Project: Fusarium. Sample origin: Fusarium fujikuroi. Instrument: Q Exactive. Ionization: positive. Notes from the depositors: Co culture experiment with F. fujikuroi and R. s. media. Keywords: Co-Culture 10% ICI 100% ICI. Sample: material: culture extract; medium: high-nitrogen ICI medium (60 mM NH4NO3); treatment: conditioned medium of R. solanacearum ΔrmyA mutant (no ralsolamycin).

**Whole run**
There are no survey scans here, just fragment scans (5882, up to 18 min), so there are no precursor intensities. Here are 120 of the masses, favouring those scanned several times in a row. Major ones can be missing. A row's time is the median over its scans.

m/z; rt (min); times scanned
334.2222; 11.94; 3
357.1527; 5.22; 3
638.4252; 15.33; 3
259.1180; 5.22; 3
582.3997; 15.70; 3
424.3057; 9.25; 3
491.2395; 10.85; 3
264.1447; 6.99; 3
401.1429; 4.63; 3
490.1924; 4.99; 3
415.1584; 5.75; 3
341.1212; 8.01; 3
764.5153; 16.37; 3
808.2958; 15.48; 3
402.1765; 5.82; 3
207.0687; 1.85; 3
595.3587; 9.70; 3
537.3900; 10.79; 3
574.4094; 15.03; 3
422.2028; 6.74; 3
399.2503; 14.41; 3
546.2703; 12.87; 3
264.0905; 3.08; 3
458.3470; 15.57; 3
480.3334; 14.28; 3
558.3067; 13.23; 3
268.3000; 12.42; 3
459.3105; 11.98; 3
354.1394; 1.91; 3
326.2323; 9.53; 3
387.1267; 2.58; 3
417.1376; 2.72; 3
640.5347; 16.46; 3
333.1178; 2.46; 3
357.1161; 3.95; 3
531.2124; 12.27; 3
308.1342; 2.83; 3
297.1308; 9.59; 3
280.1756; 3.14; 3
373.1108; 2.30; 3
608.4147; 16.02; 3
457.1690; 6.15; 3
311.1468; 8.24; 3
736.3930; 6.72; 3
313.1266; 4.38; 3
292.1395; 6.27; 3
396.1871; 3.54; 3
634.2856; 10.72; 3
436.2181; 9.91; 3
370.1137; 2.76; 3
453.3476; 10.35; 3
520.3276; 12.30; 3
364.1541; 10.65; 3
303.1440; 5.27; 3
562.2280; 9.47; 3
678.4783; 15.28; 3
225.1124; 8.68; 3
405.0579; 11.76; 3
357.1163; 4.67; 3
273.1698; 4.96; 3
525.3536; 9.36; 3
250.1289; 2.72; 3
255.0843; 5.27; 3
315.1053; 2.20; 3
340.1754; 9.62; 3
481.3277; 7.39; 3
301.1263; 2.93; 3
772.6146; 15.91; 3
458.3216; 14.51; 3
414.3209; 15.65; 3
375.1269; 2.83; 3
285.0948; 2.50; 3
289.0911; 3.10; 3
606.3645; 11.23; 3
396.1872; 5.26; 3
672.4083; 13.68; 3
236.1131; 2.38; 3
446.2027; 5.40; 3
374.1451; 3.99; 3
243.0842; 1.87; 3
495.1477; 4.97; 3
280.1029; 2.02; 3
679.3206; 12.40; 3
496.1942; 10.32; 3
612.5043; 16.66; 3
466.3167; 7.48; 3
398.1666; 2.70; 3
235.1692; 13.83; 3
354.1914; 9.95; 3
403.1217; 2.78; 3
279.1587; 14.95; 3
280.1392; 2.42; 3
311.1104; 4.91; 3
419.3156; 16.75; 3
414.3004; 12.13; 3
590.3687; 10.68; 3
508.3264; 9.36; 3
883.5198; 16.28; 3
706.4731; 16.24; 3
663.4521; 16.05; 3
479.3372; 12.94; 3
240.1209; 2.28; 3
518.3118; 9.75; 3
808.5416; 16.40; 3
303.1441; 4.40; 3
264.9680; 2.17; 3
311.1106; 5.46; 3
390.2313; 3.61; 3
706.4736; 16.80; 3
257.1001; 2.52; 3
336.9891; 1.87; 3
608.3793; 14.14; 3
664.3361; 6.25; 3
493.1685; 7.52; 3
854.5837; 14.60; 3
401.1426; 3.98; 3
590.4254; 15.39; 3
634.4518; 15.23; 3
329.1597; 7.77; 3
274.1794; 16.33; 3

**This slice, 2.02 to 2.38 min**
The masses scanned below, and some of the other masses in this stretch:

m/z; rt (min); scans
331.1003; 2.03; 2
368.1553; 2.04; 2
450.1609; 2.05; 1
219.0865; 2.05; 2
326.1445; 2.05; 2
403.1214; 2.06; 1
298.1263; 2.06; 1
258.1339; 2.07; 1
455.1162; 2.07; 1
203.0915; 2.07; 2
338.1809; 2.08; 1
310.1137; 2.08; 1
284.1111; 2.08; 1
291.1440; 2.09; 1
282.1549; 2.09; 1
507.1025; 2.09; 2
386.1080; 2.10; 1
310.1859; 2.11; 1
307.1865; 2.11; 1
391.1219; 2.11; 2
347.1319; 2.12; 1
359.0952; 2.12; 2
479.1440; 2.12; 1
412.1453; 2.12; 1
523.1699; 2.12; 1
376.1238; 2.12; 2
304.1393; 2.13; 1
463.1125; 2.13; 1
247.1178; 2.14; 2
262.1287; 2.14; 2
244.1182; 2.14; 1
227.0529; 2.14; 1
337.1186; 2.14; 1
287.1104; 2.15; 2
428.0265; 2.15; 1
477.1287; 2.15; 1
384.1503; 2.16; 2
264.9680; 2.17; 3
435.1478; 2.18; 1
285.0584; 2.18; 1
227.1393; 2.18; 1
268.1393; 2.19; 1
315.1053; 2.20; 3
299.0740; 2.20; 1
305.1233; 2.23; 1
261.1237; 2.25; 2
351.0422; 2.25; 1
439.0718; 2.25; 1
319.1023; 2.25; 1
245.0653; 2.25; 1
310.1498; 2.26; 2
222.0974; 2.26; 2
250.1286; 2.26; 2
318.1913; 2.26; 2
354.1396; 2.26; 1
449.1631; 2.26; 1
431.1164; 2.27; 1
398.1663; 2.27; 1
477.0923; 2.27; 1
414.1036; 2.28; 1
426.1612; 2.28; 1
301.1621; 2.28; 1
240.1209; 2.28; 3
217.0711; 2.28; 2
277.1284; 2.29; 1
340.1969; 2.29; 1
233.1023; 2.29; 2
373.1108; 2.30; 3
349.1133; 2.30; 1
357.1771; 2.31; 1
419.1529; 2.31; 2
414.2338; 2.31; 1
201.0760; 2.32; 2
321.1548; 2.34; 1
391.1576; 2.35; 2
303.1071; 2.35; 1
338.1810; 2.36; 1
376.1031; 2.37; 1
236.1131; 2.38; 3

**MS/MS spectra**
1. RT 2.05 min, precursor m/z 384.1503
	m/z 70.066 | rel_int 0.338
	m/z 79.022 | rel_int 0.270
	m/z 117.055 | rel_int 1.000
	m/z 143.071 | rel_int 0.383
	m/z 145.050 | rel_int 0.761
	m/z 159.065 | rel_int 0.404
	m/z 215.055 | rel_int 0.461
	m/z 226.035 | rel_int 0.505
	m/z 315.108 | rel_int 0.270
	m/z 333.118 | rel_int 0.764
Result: Composition C14H26NO11+; not identified further.
Annotated peaks:
  m/z 117.055 C5H9O3+
  m/z 145.050 C6H9O4+
  m/z 159.065 C7H11O4+

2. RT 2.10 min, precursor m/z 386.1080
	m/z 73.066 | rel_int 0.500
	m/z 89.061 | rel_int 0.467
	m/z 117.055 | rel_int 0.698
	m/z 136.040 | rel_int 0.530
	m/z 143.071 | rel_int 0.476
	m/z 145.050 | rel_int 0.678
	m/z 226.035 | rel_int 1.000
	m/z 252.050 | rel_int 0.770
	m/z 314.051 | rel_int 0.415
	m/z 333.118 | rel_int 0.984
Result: Formula candidates: C14H21NNaO10+, score 0.13. Low-mass fragments fit 117.055 C5H9O3+, 89.061 C4H9O2+, 73.066 C4H9O+. Possible markers: 89.061 (polyethylene glycol unit).

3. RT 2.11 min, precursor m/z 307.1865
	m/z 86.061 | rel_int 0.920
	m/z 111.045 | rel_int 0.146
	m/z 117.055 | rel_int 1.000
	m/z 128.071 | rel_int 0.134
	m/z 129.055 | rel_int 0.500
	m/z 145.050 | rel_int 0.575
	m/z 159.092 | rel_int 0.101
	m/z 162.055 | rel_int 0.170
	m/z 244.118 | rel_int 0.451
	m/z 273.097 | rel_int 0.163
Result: Low-mass fragments fit 117.055 C5H9O3+, 86.061 C4H8NO+.

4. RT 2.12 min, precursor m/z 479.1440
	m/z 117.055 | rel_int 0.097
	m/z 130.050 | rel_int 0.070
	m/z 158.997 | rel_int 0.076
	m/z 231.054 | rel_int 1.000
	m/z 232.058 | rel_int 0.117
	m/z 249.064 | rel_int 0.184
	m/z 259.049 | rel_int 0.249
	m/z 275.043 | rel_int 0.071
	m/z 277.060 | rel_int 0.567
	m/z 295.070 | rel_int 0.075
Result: Low-mass fragments fit 130.050 C5H8NO3+, 117.055 C5H9O3+.

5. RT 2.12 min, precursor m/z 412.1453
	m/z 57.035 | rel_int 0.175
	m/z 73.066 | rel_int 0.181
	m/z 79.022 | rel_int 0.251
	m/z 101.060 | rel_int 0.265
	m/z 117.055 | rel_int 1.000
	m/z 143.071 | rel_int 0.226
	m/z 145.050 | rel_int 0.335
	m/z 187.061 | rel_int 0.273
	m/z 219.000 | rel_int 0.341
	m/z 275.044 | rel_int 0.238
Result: Low-mass fragments fit 117.055 C5H9O3+, 101.060 C5H9O2+, 73.066 C4H9O+, 57.035 C3H5O+.

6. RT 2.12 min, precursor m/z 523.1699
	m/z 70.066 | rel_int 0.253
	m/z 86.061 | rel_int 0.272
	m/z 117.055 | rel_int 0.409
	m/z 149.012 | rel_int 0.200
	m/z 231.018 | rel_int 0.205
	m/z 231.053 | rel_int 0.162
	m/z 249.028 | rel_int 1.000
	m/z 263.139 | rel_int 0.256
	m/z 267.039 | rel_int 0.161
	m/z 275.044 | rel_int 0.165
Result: Low-mass fragments fit 117.055 C5H9O3+, 86.061 C4H8NO+, 70.066 C4H8N+. Possible markers: 70.066 (proline immonium).

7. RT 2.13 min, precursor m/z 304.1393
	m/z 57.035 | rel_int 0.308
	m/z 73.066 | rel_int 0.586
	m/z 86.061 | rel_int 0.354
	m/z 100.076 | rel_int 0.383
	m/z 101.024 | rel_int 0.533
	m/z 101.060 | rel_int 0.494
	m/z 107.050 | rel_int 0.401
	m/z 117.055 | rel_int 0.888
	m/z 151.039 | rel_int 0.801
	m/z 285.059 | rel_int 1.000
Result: Best ion formula, uncertain: C13H22NO7+.
Annotated peaks:
  m/z 57.035 C3H5O+
  m/z 73.066 C4H9O+
  m/z 101.024 C4H5O3+
  m/z 101.060 C5H9O2+
  m/z 107.050 C7H7O+ (loss of C6H15NO6)
  m/z 117.055 C5H9O3+ (loss of C8H13NO4)
  m/z 151.039 C8H7O3+

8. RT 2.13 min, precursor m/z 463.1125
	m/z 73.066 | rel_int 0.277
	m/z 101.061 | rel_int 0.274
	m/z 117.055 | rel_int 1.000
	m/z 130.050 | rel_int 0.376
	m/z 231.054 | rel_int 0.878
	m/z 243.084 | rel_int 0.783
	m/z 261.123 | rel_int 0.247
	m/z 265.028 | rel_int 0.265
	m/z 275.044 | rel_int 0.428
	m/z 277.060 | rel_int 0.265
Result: Low-mass fragments fit 130.050 C5H8NO3+, 117.055 C5H9O3+, 101.061 C5H9O2+, 73.066 C4H9O+.

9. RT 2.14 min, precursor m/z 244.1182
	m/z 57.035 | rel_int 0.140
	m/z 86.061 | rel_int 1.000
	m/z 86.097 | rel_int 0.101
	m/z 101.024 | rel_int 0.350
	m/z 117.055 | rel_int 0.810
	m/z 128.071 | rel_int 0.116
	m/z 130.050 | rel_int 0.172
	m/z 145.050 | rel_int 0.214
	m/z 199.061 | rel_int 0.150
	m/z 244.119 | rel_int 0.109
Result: Best ion formula, uncertain: C11H18NO5+.
Annotated peaks:
  m/z 57.035 C3H5O+ (loss of C8H13NO4)
  m/z 86.061 C4H8NO+ (loss of C7H10O4)
  m/z 86.097 C5H12N+ (loss of C6H6O5)
  m/z 101.024 C4H5O3+ (loss of C7H13NO2)
  m/z 117.055 C5H9O3+ (loss of C6H9NO2)
  m/z 128.071 C6H10NO2+ (loss of C5H8O3)
  m/z 130.050 C5H8NO3+ (loss of C6H10O2)
  m/z 145.050 C6H9O4+ (loss of C5H9NO)
  m/z 199.061 C9H11O5+ (loss of C2H7N)
  m/z 244.119 precursor

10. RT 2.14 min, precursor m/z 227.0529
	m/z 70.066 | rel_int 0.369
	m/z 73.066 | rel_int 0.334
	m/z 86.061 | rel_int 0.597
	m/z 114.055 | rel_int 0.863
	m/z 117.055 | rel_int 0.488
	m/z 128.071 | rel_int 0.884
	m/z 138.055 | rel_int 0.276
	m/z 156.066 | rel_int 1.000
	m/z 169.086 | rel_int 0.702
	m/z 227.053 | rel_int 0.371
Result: Low-mass fragments fit 117.055 C5H9O3+, 73.066 C4H9O+.

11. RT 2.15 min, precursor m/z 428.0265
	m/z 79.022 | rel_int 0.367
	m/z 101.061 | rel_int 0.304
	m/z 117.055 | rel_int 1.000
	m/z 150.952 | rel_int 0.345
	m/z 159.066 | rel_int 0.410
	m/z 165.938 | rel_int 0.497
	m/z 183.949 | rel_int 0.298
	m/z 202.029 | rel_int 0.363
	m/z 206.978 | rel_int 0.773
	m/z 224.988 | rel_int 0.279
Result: Likely inorganic or metal-containing ion. This scan alone may not settle the call.

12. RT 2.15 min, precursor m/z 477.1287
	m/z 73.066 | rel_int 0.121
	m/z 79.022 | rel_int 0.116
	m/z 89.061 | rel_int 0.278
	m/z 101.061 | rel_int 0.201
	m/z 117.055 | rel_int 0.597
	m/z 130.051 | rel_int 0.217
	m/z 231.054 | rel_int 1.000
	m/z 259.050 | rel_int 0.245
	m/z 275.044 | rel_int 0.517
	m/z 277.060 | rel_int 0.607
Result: Low-mass fragments fit 130.051 C5H8NO3+, 117.055 C5H9O3+, 101.061 C5H9O2+, 89.061 C4H9O2+, 73.066 C4H9O+. Possible markers: 89.061 (polyethylene glycol unit).

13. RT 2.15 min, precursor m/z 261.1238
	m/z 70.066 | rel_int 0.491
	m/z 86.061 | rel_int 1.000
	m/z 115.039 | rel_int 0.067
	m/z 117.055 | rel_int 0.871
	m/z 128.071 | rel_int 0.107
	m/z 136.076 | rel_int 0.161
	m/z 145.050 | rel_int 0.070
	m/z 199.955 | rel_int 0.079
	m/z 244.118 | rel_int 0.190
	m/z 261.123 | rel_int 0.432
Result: [M+H]+ of C14H16N2O3: cyclo(tyrosyl-prolyl), O=C1NC(Cc2ccc(O)cc2)C(=O)N2CCCC12, or an isomer much like it.
Possible structures for C14H16N2O3 [M+H]+ (probability):
  cyclo(tyrosyl-prolyl), O=C1NC(Cc2ccc(O)cc2)C(=O)N2CCCC12, p=0.13
  other, p=0.87
Annotated peaks:
  m/z 70.066 C4H8N+ (loss of C10H9NO3)
  m/z 86.061 C4H8NO+ (loss of C10H9NO2)
  m/z 115.039 C5H7O3+ (loss of C9H10N2)
  m/z 117.055 C5H9O3+ (loss of C9H8N2)
  m/z 128.071 C6H10NO2+ (loss of C8H7NO)
  m/z 136.076 C8H10NO+ (loss of C6H7NO2)
  m/z 261.123 precursor

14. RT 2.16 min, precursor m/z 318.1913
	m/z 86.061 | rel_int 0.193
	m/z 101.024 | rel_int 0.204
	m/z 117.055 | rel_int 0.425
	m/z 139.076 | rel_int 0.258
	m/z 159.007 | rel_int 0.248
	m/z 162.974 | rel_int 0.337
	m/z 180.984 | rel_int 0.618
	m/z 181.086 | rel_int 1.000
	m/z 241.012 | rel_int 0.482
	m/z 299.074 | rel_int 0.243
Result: Best ion formula, uncertain: C15H28NO6+. This spectrum alone may not be enough to confirm it. Much of the strong signal is not assigned to this ion.

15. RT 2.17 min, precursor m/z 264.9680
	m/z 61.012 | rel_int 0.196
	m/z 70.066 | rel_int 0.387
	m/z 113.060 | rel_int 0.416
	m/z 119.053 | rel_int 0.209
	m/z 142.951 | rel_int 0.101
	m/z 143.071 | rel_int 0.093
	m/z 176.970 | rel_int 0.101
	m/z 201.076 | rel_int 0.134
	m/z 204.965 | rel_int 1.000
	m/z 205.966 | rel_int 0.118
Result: Not annotated.

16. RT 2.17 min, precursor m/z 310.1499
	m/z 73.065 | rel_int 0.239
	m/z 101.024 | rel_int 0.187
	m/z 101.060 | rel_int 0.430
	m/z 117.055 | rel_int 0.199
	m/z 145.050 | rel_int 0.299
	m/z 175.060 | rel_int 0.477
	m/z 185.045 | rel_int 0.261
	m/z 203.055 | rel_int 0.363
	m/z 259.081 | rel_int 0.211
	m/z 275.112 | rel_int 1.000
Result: Ion C12H24NO8+, likely [M+NH4]+ of C12H20O8; structure open.
Annotated peaks:
  m/z 73.065 C4H9O+
  m/z 101.024 C4H5O3+
  m/z 101.060 C5H9O2+
  m/z 117.055 C5H9O3+ (loss of C7H15NO5)
  m/z 145.050 C6H9O4+ (loss of C6H15NO4)
  m/z 175.060 C7H11O5+ (loss of C5H13NO3)
  m/z 275.112 C12H19O7+ (loss of H2O + NH3)

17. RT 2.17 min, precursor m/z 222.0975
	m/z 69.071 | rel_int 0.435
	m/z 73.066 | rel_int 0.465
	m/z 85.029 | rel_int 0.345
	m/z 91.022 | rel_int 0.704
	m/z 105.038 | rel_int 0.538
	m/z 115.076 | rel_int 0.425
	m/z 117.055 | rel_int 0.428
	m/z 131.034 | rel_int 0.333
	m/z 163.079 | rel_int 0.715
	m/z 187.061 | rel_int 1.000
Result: Ion C8H16NO6+, likely [M+NH4]+ of C8H12O6; structure open.

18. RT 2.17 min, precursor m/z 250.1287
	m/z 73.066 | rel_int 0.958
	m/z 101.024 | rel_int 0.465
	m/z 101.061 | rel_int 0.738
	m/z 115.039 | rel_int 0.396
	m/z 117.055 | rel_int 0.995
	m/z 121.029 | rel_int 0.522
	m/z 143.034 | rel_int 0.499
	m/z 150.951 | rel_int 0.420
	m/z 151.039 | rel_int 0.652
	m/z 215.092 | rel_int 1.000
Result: Best ion formula, uncertain: C10H20NO6+.
Annotated peaks:
  m/z 73.066 C4H9O+ (loss of C6H11NO5)
  m/z 101.024 C4H5O3+ (loss of C6H15NO3)
  m/z 101.061 C5H9O2+ (loss of C5H11NO4)
  m/z 115.039 C5H7O3+ (loss of C5H13NO3)
  m/z 117.055 C5H9O3+ (loss of C5H11NO3)
  m/z 121.029 C7H5O2+
  m/z 151.039 C8H7O3+
  m/z 215.092 C10H15O5+ (loss of H2O + NH3)

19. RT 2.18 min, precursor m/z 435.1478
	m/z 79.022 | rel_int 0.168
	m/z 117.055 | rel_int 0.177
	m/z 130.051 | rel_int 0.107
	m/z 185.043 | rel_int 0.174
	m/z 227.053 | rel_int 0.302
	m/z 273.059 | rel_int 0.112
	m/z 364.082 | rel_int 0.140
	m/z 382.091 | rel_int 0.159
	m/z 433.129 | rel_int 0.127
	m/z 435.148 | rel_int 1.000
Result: Best ion formula, uncertain: C16H28NaO12+. This ion alone may not settle the call.
Annotated peaks:
  m/z 117.055 C5H9O3+
  m/z 185.043 C6H10NaO5+
  m/z 227.053 C8H12NaO6+
  m/z 273.059 C9H14NaO8+ (loss of C7H14O4)
  m/z 435.148 precursor

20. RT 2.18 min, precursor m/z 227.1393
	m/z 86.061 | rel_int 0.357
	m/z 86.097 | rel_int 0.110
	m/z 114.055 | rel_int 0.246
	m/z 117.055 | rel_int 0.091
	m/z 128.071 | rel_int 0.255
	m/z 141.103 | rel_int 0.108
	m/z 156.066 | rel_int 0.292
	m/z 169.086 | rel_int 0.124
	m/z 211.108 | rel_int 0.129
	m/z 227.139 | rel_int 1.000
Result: Ion C11H19N2O3+, likely [M+H]+ of C11H18N2O3; structure open. Likely class: Carboxylic acids and derivatives.
Annotated peaks:
  m/z 86.061 C4H8NO+ (loss of C7H11NO2)
  m/z 86.097 C5H12N+ (loss of C6H7NO3)
  m/z 114.055 C5H8NO2+ (loss of C6H11NO)
  m/z 117.055 C5H9O3+ (loss of C6H10N2)
  m/z 128.071 C6H10NO2+ (loss of C5H9NO)
  m/z 141.103 C7H13N2O+ (loss of C4H6O2)
  m/z 156.066 C7H10NO3+ (loss of C4H9N)
  m/z 169.086 C9H13O3+ (loss of C2H6N2)
  m/z 211.108 C10H15N2O3+ (loss of CH4)
  m/z 227.139 precursor

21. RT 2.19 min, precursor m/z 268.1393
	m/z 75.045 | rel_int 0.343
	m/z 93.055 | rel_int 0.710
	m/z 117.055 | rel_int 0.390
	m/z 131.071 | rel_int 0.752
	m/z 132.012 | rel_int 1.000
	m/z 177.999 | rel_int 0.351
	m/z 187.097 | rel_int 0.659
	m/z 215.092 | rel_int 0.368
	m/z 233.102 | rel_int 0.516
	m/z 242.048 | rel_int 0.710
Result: Ion C10H22NO7+, likely [M+NH4]+ of C10H18O7; structure open.
Annotated peaks:
  m/z 75.045 C3H7O2+ (loss of C7H15NO5)
  m/z 93.055 C3H9O3+ (loss of C7H13NO4)
  m/z 117.055 C5H9O3+ (loss of C5H13NO4)
  m/z 131.071 C6H11O3+ (loss of C4H11NO4)
  m/z 187.097 C9H15O4+
  m/z 215.092 C10H15O5+ (loss of 2 H2O + NH3)
  m/z 233.102 C10H17O6+ (loss of H2O + NH3)

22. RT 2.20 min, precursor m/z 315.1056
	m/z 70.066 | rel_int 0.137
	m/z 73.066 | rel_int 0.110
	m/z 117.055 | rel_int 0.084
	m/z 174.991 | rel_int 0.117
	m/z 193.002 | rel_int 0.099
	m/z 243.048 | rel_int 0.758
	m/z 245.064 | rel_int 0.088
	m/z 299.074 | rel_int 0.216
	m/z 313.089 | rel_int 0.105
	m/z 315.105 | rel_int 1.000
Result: Comes out with scan 16, and the two masses fit one molecule, C12H20O8, as [M+NH4]+ there and [M+Na]+ here. Without that clue: Low-mass fragments fit 117.055 C5H9O3+, 73.066 C4H9O+, 70.066 C4H8N+. Possible markers: 70.066 (proline immonium).

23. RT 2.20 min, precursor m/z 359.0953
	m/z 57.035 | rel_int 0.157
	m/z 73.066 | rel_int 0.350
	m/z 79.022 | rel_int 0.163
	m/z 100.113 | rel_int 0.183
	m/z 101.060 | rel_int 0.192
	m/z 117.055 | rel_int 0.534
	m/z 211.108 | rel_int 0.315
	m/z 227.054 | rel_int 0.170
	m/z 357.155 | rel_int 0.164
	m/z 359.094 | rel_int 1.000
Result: Mass differences fit C5H8O4 to 227.054. Low-mass fragments fit 117.055 C5H9O3+, 100.113 C6H14N+, 73.066 C4H9O+, 57.035 C3H5O+.

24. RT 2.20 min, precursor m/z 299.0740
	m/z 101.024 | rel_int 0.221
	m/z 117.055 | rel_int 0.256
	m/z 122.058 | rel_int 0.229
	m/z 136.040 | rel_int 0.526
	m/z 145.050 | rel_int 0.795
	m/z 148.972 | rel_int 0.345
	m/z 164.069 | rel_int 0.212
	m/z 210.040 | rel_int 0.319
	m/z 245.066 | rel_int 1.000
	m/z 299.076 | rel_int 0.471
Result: Best ion formula, uncertain: C11H16NaO8+. This ion alone may not settle the call.
Annotated peaks:
  m/z 101.024 C4H5O3+ (loss of C7H11NaO5)
  m/z 117.055 C5H9O3+ (loss of C6H7NaO5)
  m/z 145.050 C6H9O4+ (loss of C5H7NaO4)
  m/z 299.076 precursor

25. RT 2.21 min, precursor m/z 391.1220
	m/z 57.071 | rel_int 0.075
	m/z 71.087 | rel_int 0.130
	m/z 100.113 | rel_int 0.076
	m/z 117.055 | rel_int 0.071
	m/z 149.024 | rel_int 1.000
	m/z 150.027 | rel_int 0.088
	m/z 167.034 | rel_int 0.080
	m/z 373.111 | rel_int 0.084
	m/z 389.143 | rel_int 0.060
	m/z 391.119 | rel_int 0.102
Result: Low-mass fragments fit 117.055 C5H9O3+, 100.113 C6H14N+, 71.087 C5H11+, 57.071 C4H9+.

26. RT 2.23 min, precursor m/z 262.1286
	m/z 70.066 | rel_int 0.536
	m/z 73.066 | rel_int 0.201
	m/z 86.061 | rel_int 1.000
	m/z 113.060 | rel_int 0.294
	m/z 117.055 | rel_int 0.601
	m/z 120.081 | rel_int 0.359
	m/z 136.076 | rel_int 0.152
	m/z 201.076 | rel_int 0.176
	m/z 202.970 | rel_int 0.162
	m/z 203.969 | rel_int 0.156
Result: Composition C11H20NO6+; not identified further.
Annotated peaks:
  m/z 70.066 C4H8N+ (loss of C7H12O6)
  m/z 73.066 C4H9O+ (loss of C7H11NO5)
  m/z 86.061 C4H8NO+ (loss of C7H12O5)
  m/z 113.060 C6H9O2+ (loss of C5H11NO4)
  m/z 117.055 C5H9O3+ (loss of C6H11NO3)
  m/z 120.081 C8H10N+
  m/z 136.076 C8H10NO+
  m/z 201.076 C9H13O5+ (loss of C2H7NO)

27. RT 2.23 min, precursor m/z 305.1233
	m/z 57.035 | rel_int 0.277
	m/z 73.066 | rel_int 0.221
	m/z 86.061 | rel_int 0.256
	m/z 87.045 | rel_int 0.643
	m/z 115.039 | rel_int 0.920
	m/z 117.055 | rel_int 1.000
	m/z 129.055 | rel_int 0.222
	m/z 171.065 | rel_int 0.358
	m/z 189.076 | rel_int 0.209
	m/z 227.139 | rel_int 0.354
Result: Low-mass fragments fit 117.055 C5H9O3+, 115.039 C5H7O3+, 87.045 C4H7O2+, 86.061 C4H8NO+, 73.066 C4H9O+, 57.035 C3H5O+.

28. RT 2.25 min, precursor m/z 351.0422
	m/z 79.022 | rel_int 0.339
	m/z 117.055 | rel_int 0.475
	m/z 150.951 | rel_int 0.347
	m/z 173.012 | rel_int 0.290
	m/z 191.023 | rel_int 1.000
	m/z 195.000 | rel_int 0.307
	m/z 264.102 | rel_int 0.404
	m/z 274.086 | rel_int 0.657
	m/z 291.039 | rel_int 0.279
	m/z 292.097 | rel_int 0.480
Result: Low-mass fragments fit 117.055 C5H9O3+.

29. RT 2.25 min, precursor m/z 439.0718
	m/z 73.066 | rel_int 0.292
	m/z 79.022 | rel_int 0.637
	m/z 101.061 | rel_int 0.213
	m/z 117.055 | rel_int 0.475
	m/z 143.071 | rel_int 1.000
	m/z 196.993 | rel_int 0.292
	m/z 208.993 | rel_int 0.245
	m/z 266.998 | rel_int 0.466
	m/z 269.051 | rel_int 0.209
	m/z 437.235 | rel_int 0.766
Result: Low-mass fragments fit 117.055 C5H9O3+, 101.061 C5H9O2+, 73.066 C4H9O+.

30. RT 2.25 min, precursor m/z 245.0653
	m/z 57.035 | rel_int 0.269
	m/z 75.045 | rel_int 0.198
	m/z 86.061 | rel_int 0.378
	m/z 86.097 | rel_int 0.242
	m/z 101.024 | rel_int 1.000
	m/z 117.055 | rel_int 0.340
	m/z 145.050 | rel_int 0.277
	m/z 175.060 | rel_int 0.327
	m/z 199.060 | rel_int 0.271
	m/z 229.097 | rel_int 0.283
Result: Mass differences fit CH2O2 to 199.060. Low-mass fragments fit 117.055 C5H9O3+, 101.024 C4H5O3+, 86.061 C4H8NO+, 75.045 C3H7O2+, 57.035 C3H5O+.

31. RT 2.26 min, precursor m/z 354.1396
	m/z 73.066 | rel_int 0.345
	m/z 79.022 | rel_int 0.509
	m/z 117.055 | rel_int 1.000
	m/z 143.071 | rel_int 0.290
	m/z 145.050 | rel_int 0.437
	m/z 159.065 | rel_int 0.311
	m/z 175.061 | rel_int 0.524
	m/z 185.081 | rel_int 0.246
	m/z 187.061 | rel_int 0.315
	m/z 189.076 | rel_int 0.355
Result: Ion C13H24NO10+, likely [M+NH4]+ of C13H20O10; structure open.
Annotated peaks:
  m/z 73.066 C4H9O+
  m/z 117.055 C5H9O3+
  m/z 145.050 C6H9O4+
  m/z 159.065 C7H11O4+ (loss of C6H13NO6)
  m/z 175.061 C7H11O5+ (loss of C6H13NO5)
  m/z 185.081 C9H13O4+ (loss of C4H11NO6)
  m/z 187.061 C8H11O5+ (loss of C5H13NO5)
  m/z 189.076 C8H13O5+ (loss of C5H11NO5)

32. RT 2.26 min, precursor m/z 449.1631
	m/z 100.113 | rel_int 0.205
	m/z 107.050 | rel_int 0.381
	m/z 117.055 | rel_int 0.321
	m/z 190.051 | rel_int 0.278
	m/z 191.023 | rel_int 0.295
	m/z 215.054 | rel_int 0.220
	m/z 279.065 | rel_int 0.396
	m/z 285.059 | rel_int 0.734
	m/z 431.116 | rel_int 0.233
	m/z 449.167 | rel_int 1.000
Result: Low-mass fragments fit 117.055 C5H9O3+, 100.113 C6H14N+.

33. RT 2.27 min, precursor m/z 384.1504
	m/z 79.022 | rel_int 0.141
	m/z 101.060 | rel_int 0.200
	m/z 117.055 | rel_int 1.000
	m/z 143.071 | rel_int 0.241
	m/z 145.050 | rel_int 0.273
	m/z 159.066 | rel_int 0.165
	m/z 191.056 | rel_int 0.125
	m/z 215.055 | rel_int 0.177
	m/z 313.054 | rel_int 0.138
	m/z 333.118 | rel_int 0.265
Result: Ion C14H26NO11+, likely [M+NH4]+ of C14H22O11; structure open.
Annotated peaks:
  m/z 101.060 C5H9O2+
  m/z 117.055 C5H9O3+
  m/z 145.050 C6H9O4+
  m/z 159.066 C7H11O4+
  m/z 191.056 C7H11O6+ (loss of C7H15NO5)

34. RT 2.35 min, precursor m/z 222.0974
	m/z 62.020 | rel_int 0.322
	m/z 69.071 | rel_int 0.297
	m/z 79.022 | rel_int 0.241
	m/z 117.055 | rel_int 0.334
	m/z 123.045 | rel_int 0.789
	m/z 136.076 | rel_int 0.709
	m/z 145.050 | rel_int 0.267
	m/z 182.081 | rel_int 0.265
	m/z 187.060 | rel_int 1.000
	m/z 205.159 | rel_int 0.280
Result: Ion C8H16NO6+, likely [M+NH4]+ of C8H12O6; structure open.

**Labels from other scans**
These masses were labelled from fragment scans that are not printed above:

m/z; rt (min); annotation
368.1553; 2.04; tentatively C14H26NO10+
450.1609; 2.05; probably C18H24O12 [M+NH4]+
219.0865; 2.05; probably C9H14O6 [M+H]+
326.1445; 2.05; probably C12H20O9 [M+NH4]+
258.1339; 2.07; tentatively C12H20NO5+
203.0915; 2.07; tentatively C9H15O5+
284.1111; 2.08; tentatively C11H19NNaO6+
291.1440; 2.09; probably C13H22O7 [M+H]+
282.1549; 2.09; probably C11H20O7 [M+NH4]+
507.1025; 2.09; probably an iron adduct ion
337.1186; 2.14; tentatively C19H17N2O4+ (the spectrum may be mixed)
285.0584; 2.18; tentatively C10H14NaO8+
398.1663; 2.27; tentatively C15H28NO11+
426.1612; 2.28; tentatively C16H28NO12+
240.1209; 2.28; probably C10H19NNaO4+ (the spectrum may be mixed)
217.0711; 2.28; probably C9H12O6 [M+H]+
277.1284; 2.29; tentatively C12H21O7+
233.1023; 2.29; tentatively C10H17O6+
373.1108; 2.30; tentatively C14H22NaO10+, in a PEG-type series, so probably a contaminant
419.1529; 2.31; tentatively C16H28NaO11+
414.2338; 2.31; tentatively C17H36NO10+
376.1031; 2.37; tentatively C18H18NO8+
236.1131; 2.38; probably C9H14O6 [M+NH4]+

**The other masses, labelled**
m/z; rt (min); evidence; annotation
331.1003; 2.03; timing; probably [M+Na]+ of the molecule that gives 326.1445 (C12H20O9)
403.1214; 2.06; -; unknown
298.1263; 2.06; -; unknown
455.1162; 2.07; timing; probably [M+Na]+ of the molecule that gives 450.1609 (C18H24O12)
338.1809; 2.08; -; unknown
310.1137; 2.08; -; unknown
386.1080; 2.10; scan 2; unknown
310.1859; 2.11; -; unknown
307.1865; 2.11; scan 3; unknown
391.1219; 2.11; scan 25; unknown
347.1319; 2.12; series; probably an ethoxylated polymer, one of a series 44.026 Da apart in neutral mass
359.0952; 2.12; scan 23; unknown
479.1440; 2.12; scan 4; unknown
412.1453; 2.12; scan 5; unknown
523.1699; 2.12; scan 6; unknown
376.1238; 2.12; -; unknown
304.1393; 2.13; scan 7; tentatively C13H22NO7+
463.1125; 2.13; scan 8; unknown
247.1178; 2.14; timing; probably [M+H-H2O]+ of the molecule that gives 282.1549 (C11H20O7)
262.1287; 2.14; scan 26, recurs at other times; C11H20NO6+ (perhaps background, or a peak's tail)
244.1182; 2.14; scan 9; tentatively C11H18NO5+
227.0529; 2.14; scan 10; unknown
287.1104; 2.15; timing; probably [M+Na]+ of the molecule that gives 282.1549 (C11H20O7)
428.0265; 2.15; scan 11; probably an inorganic or metal-containing ion
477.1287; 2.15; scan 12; unknown
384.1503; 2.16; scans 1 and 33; probably C14H22O11 [M+NH4]+
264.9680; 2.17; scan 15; unknown
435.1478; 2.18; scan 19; tentatively C16H28NaO12+
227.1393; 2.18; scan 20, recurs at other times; probably C11H18N2O3 [M+H]+ (perhaps background, or a peak's tail)
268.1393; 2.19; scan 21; probably C10H18O7 [M+NH4]+
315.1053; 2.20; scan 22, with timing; probably [M+Na]+ of the molecule that gives 310.1498 (C12H20O8)
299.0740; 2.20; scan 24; tentatively C11H16NaO8+
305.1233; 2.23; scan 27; unknown
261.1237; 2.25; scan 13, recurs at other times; cyclo(tyrosyl-prolyl) or an isomer, C14H16N2O3 [M+H]+ (perhaps background, or a peak's tail)
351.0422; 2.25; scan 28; unknown
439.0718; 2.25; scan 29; unknown
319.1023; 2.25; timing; probably [M+H-H2O]+ of the molecule that gives 354.1396 (C13H20O10)
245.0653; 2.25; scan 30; unknown
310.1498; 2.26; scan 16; probably C12H20O8 [M+NH4]+
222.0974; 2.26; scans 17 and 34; probably C8H12O6 [M+NH4]+
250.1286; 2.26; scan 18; tentatively C10H20NO6+
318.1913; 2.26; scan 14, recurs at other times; tentatively C15H28NO6+ (the spectrum may be mixed) (perhaps background, or a peak's tail)
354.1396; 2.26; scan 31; probably C13H20O10 [M+NH4]+
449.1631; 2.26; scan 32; unknown
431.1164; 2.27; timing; probably [2M+Na]+ of the molecule that gives 222.0974 (C8H12O6)
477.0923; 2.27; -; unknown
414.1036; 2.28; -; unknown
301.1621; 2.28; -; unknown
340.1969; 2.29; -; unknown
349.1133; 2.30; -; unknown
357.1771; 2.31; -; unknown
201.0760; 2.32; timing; probably [M+H-H2O]+ of the molecule that gives 236.1131 (C9H14O6)
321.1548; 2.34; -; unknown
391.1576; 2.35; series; probably an ethoxylated polymer, one of a series 44.026 Da apart in neutral mass
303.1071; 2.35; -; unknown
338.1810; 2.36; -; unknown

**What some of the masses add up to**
- At 2.05 min, 2 masses probably come from one molecule, C18H24O12: 450.1609 [M+NH4]+ and 455.1162 [M+Na]+.
- At 2.05 min, 2 masses probably come from one molecule, C12H20O9: 326.1445 [M+NH4]+ and 331.1003 [M+Na]+.
- At 2.09 min, 3 masses probably come from one molecule, C11H20O7: 282.1549 [M+NH4]+, 287.1104 [M+Na]+ and 247.1178 [M+H-H2O]+.
- At 2.26 min, 2 masses probably come from one molecule, C12H20O8: 310.1498 [M+NH4]+ and 315.1053 [M+Na]+.
- At 2.26 min, 2 masses probably come from one molecule, C8H12O6: 222.0974 [M+NH4]+ and 431.1164 [2M+Na]+.
- At 2.26 min, 2 masses probably come from one molecule, C13H20O10: 354.1396 [M+NH4]+ and 319.1023 [M+H-H2O]+.
- At 2.38 min, 2 masses probably come from one molecule, C9H14O6: 236.1131 [M+NH4]+ and 201.0760 [M+H-H2O]+.